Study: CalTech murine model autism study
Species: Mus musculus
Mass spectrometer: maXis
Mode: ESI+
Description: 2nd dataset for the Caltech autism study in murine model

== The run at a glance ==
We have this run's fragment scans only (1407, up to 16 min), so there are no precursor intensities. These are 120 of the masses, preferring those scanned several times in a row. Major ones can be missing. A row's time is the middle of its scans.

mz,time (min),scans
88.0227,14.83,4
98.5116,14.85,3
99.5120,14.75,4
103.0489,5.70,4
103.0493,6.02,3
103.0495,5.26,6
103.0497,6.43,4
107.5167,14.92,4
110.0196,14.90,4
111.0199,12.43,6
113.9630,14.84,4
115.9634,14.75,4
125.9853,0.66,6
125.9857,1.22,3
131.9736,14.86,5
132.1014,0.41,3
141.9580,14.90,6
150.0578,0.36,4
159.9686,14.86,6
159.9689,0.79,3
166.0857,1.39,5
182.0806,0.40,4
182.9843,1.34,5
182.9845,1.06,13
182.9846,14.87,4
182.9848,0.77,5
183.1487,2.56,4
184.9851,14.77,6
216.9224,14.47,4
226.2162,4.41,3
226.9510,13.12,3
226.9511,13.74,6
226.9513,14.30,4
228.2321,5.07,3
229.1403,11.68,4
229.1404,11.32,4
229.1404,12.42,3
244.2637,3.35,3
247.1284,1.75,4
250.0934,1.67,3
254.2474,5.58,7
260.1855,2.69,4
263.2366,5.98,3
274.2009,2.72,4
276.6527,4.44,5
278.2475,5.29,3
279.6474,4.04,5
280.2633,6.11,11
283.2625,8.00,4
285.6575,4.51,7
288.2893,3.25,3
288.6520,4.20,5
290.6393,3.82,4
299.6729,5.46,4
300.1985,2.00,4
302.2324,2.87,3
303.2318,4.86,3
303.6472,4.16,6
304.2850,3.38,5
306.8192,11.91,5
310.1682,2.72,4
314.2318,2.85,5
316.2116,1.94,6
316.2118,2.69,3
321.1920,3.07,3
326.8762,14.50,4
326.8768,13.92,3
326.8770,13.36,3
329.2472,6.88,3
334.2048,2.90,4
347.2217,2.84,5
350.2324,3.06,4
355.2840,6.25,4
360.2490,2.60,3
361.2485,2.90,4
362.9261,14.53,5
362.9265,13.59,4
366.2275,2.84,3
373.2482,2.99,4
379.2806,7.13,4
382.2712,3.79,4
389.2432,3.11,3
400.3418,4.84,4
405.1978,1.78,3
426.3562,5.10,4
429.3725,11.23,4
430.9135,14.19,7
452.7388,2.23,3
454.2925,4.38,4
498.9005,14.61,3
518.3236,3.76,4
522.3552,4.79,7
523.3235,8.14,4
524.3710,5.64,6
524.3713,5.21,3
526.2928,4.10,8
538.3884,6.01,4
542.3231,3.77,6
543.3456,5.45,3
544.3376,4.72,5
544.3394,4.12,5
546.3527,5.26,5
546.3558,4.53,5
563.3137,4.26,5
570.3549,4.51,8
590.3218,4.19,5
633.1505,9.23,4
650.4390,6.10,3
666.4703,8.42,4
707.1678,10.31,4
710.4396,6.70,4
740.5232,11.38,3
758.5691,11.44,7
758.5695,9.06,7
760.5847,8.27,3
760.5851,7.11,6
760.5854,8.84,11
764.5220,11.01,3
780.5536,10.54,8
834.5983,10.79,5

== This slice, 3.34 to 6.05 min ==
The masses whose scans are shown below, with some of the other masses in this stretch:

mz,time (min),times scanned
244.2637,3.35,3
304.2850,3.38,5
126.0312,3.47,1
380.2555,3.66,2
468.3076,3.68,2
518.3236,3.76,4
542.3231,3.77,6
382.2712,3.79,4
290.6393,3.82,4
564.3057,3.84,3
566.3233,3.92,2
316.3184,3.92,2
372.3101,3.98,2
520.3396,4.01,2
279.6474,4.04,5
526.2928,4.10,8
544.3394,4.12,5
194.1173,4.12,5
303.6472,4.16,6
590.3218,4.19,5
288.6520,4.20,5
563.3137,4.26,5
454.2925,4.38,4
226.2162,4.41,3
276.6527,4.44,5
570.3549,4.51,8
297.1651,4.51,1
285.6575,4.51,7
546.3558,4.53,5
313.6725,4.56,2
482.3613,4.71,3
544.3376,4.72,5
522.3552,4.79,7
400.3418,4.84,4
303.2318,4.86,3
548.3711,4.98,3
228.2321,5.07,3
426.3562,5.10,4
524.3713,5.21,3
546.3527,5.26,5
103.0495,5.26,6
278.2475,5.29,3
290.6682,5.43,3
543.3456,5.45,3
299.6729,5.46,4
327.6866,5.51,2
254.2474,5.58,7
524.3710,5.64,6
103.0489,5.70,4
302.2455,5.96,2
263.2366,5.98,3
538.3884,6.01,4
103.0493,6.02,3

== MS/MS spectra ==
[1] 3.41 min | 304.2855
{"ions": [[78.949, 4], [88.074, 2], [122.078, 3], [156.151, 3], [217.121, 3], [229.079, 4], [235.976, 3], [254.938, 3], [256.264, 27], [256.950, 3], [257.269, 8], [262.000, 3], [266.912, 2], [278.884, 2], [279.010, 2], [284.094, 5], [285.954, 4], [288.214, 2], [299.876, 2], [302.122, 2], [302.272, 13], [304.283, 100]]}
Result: Best ion formula, uncertain: C17H38NO3+. This scan alone may not settle the call.

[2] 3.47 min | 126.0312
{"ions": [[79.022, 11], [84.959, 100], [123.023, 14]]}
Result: Best ion formula, uncertain: C2H9NO3P+. Much of the strong signal is not assigned to this ion.

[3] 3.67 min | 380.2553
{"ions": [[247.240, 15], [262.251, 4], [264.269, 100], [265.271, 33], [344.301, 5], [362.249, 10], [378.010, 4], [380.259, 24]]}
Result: The ion is C18H39NO5P+. Much of the strong signal is not assigned to this ion.

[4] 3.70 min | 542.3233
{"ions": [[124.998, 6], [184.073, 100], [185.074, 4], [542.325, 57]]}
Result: The ion is C28H49NO7P+. Confidence 0.97. Likely class: Glycerophospholipids. This scan alone may not settle the call.
Peaks: 184.073: C5H15NO4P+; 542.325: C28H49NO7P+ precursor

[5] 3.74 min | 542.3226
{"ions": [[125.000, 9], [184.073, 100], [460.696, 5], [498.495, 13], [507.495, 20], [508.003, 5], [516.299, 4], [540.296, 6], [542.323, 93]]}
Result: Likely the lipid LPC 20:5 (C28H48NO7P, [M+H]+). Confidence 0.75.
Peaks: 125.000: C2H6O4P+; 184.073: C5H15NO4P+; 542.323: C28H49NO7P+ precursor

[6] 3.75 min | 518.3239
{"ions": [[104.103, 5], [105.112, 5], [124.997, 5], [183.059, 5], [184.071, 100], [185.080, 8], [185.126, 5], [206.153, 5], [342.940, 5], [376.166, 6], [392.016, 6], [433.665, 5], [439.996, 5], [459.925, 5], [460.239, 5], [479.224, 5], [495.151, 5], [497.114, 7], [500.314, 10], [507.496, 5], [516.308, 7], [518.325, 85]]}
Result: The ion is C26H49NO7P+.

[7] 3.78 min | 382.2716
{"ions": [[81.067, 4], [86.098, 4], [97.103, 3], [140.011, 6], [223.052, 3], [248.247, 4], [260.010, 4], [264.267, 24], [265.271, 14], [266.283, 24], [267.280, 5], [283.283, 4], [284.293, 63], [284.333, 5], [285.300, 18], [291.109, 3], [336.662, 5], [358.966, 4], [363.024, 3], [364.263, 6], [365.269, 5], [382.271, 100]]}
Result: Likely the lipid SPBP 18:0;O2 (C18H40NO5P, [M+H]+). Confidence 0.80.
Peaks: 140.011: C2H7NO4P+; 284.293: C18H38NO+; 364.263: C18H39NO4P+; 382.271: C18H41NO5P+ precursor

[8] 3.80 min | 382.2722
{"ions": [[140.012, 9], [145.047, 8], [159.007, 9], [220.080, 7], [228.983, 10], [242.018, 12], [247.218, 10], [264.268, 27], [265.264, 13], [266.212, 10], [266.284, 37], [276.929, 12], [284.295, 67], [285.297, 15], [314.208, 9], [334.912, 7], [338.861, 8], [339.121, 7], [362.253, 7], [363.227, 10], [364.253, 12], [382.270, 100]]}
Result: A weak lead: SPBP 18:0;O2, C18H40NO5P, [M+H]+.

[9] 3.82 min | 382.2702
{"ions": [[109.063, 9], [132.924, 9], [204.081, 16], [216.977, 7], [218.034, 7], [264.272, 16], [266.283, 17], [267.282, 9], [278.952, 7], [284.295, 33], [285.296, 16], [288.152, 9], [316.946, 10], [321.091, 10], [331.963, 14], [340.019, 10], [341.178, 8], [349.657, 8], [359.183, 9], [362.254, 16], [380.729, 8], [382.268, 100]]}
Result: A weak lead: SPBP 18:0;O2, C18H40NO5P, [M+H]+.

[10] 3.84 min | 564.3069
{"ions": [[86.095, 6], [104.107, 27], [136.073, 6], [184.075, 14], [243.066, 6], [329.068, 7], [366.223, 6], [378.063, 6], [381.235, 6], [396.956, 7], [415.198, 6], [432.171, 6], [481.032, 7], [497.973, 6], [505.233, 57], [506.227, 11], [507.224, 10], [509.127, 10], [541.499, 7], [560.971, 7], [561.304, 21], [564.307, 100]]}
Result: Elutes with scan 5, and the two masses fit one molecule, C28H48NO7P, as [M+H]+ there and [M+Na]+ here. A weak lead: LPC 20:5, C28H48NO7P, [M+Na]+. Confidence 0.60.
Peaks: 86.095: C5H12N+; 104.107: C5H14NO+; 136.073: C6H11NNaO+; 184.075: C12H10NO+; 243.066: C14H11O4+; 415.198: C22H33NaO4P+; 505.233: C25H39NaO7P+; 506.227: C24H38NNaO7P+; 564.307: C28H48NNaO7P+ precursor

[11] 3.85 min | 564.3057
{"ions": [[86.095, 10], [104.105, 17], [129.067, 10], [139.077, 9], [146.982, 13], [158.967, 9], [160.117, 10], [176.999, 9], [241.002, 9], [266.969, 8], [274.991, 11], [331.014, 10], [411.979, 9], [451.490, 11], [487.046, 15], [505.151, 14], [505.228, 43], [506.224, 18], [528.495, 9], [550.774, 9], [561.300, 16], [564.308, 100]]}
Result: Elutes with scan 5, and together they fit one molecule, C28H48NO7P, as [M+H]+ there and [M+Na]+ here. A weak lead: LPC 20:5, C28H48NO7P, [M+Na]+.

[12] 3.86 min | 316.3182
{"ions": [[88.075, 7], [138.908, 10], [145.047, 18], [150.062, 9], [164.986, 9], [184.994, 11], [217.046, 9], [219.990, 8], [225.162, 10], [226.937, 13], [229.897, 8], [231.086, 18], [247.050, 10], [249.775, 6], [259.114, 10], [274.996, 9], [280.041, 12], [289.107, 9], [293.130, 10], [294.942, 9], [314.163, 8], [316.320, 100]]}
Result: Best ion formula, uncertain: C19H42NO2+. This scan alone may not settle the call.

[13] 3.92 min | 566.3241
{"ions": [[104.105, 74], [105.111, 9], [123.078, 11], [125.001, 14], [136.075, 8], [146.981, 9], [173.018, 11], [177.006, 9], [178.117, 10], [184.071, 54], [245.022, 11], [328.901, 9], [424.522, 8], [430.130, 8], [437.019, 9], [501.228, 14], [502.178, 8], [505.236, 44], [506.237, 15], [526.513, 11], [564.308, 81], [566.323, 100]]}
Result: Best ion formula, uncertain: C28H50NNaO7P+. Another ion of the same compound would help confirm this.

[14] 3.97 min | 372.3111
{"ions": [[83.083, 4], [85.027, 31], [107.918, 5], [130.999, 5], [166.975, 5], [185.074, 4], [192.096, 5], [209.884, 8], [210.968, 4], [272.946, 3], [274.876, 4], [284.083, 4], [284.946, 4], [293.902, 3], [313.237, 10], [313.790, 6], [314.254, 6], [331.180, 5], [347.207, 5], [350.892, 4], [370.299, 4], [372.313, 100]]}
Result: Best ion formula, uncertain: C21H42NO4+.

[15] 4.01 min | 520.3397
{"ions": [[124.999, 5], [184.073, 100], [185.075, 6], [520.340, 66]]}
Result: Likely the lipid LPC 18:2 (C26H50NO7P, [M+H]+). Confidence 0.84.
Peaks: 124.999: C2H6O4P+; 184.073: C5H15NO4P+; 520.340: C26H51NO7P+ precursor

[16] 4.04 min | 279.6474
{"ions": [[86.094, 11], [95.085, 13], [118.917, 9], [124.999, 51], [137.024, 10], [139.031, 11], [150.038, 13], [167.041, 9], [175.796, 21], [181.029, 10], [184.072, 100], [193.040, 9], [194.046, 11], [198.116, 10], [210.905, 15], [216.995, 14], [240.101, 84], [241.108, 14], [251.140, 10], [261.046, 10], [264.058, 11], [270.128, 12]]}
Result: Unassigned.

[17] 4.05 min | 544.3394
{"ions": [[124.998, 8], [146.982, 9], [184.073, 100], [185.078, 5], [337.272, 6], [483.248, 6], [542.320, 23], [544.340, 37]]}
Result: Likely formula C28H50NO7P ([M+H]+, ion C28H51NO7P+). Confidence 0.93. Likely class: Glycerophospholipids.
Peaks: 124.998: C2H6O4P+; 184.073: C5H15NO4P+; 337.272: C21H37O3+; 544.340: C28H51NO7P+ precursor

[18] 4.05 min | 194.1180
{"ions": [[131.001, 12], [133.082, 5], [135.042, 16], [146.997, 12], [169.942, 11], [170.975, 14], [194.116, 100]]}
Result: Best ion formula, uncertain: C11H16NO2+.

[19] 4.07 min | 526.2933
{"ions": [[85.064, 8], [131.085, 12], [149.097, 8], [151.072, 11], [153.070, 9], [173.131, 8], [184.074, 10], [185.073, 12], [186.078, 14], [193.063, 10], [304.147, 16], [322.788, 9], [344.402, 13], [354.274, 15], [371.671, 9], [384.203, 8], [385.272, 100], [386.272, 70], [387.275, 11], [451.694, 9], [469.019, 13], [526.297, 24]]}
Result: Best ion formula, uncertain: C27H45NO7P+. Confidence 0.60. Likely class: Glycerophospholipids.
Peaks: 85.064: C5H9O+; 131.085: C10H11+; 153.070: C12H9+; 173.131: C13H17+; 385.272: C25H37O3+; 526.297: C27H45NO7P+ precursor

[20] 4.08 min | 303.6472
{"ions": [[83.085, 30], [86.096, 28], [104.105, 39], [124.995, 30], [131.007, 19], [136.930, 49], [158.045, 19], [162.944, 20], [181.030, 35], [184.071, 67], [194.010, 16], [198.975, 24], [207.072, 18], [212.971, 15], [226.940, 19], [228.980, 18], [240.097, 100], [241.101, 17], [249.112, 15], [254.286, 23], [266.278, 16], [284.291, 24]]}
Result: Low-mass fragments fit 86.096 C5H12N+, 83.085 C6H11+.

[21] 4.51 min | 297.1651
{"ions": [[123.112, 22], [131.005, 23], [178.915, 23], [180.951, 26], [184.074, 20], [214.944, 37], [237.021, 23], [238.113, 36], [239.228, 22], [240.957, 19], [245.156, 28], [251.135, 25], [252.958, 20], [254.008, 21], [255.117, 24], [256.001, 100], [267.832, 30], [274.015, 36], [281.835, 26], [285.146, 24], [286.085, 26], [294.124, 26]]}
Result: Mass differences fit C3H6 to 255.117.

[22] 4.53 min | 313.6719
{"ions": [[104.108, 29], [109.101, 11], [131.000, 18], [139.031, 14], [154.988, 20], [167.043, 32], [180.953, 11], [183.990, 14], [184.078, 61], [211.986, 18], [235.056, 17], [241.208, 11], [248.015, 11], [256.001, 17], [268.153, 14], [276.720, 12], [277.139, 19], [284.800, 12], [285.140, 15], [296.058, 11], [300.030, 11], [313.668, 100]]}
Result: Low-mass fragments fit 109.101 C8H13+, 104.108 C5H14NO+. Possible markers: 104.108 (choline).

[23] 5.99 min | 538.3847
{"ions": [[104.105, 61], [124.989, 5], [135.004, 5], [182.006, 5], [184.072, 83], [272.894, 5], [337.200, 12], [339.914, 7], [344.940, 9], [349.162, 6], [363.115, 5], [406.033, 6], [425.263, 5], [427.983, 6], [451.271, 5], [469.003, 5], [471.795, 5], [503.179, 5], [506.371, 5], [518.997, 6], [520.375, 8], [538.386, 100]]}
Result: Likely the lipid LPC 19:0 (C27H56NO7P, [M+H]+). Confidence 0.72.
Peaks: 184.072: C5H15NO4P+; 425.263: C20H42O7P+; 520.375: C27H55NO6P+; 538.386: C27H57NO7P+ precursor

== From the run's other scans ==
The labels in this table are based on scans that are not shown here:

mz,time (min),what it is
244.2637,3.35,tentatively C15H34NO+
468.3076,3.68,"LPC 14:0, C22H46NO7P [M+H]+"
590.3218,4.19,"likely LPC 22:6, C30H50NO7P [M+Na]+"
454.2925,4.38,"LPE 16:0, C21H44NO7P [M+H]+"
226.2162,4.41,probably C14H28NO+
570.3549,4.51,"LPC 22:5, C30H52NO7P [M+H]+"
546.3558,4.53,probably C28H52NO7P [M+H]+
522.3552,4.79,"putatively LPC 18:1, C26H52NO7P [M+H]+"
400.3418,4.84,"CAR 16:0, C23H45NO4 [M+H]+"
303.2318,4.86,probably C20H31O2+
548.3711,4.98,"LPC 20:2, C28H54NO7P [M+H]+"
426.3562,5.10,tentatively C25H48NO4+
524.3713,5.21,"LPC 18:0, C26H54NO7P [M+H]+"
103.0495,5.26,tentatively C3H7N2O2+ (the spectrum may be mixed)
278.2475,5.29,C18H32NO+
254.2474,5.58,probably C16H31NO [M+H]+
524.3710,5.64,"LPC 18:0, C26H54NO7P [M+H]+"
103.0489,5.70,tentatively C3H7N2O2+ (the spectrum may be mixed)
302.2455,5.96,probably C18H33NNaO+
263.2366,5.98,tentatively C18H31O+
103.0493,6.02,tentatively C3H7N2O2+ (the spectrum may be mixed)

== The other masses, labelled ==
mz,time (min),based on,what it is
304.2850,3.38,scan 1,tentatively C17H38NO3+
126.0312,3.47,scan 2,tentatively C2H9NO3P+ (the spectrum may be mixed)
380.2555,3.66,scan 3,probably C18H39NO5P+ (the spectrum may be mixed)
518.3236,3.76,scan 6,probably C26H49NO7P+
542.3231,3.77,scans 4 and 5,"likely LPC 20:5, C28H48NO7P [M+H]+"
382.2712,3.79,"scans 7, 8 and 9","likely SPBP 18:0;O2, C18H40NO5P [M+H]+"
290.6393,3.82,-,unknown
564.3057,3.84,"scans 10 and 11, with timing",probably [M+Na]+ of the molecule that gives 542.3231 (likely LPC 20:5)
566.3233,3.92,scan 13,tentatively C28H50NNaO7P+
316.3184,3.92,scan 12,tentatively C19H42NO2+
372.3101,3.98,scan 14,tentatively C21H42NO4+
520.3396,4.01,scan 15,"likely LPC 18:2, C26H50NO7P [M+H]+"
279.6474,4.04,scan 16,unknown
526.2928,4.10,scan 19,tentatively C27H45NO7P+
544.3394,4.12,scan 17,probably C28H50NO7P [M+H]+
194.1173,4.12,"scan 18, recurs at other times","tentatively C11H16NO2+ (perhaps background, or a peak's tail)"
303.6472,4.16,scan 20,unknown
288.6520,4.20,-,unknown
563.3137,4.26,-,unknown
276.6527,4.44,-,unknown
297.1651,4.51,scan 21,unknown
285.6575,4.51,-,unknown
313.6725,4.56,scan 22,unknown
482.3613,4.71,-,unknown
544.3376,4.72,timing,probably [M+Na]+ of the molecule that gives 522.3552 (putatively LPC 18:1)
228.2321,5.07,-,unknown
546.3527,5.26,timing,probably [M+Na]+ of the molecule that gives 524.3713 (LPC 18:0)
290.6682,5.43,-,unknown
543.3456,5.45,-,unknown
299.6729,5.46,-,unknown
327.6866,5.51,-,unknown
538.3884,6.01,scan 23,"likely LPC 19:0, C27H56NO7P [M+H]+"

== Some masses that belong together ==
- At 3.77 min, 2 masses probably come from one molecule, likely LPC 20:5 (C28H48NO7P): 542.3231 [M+H]+ and 564.3057 [M+Na]+.
- At 4.79 min, 2 masses probably come from one molecule, putatively LPC 18:1 (C26H52NO7P): 522.3552 [M+H]+ and 544.3376 [M+Na]+.
- At 5.21 min, 2 masses probably come from one molecule, LPC 18:0 (C26H54NO7P): 524.3713 [M+H]+ and 546.3527 [M+Na]+.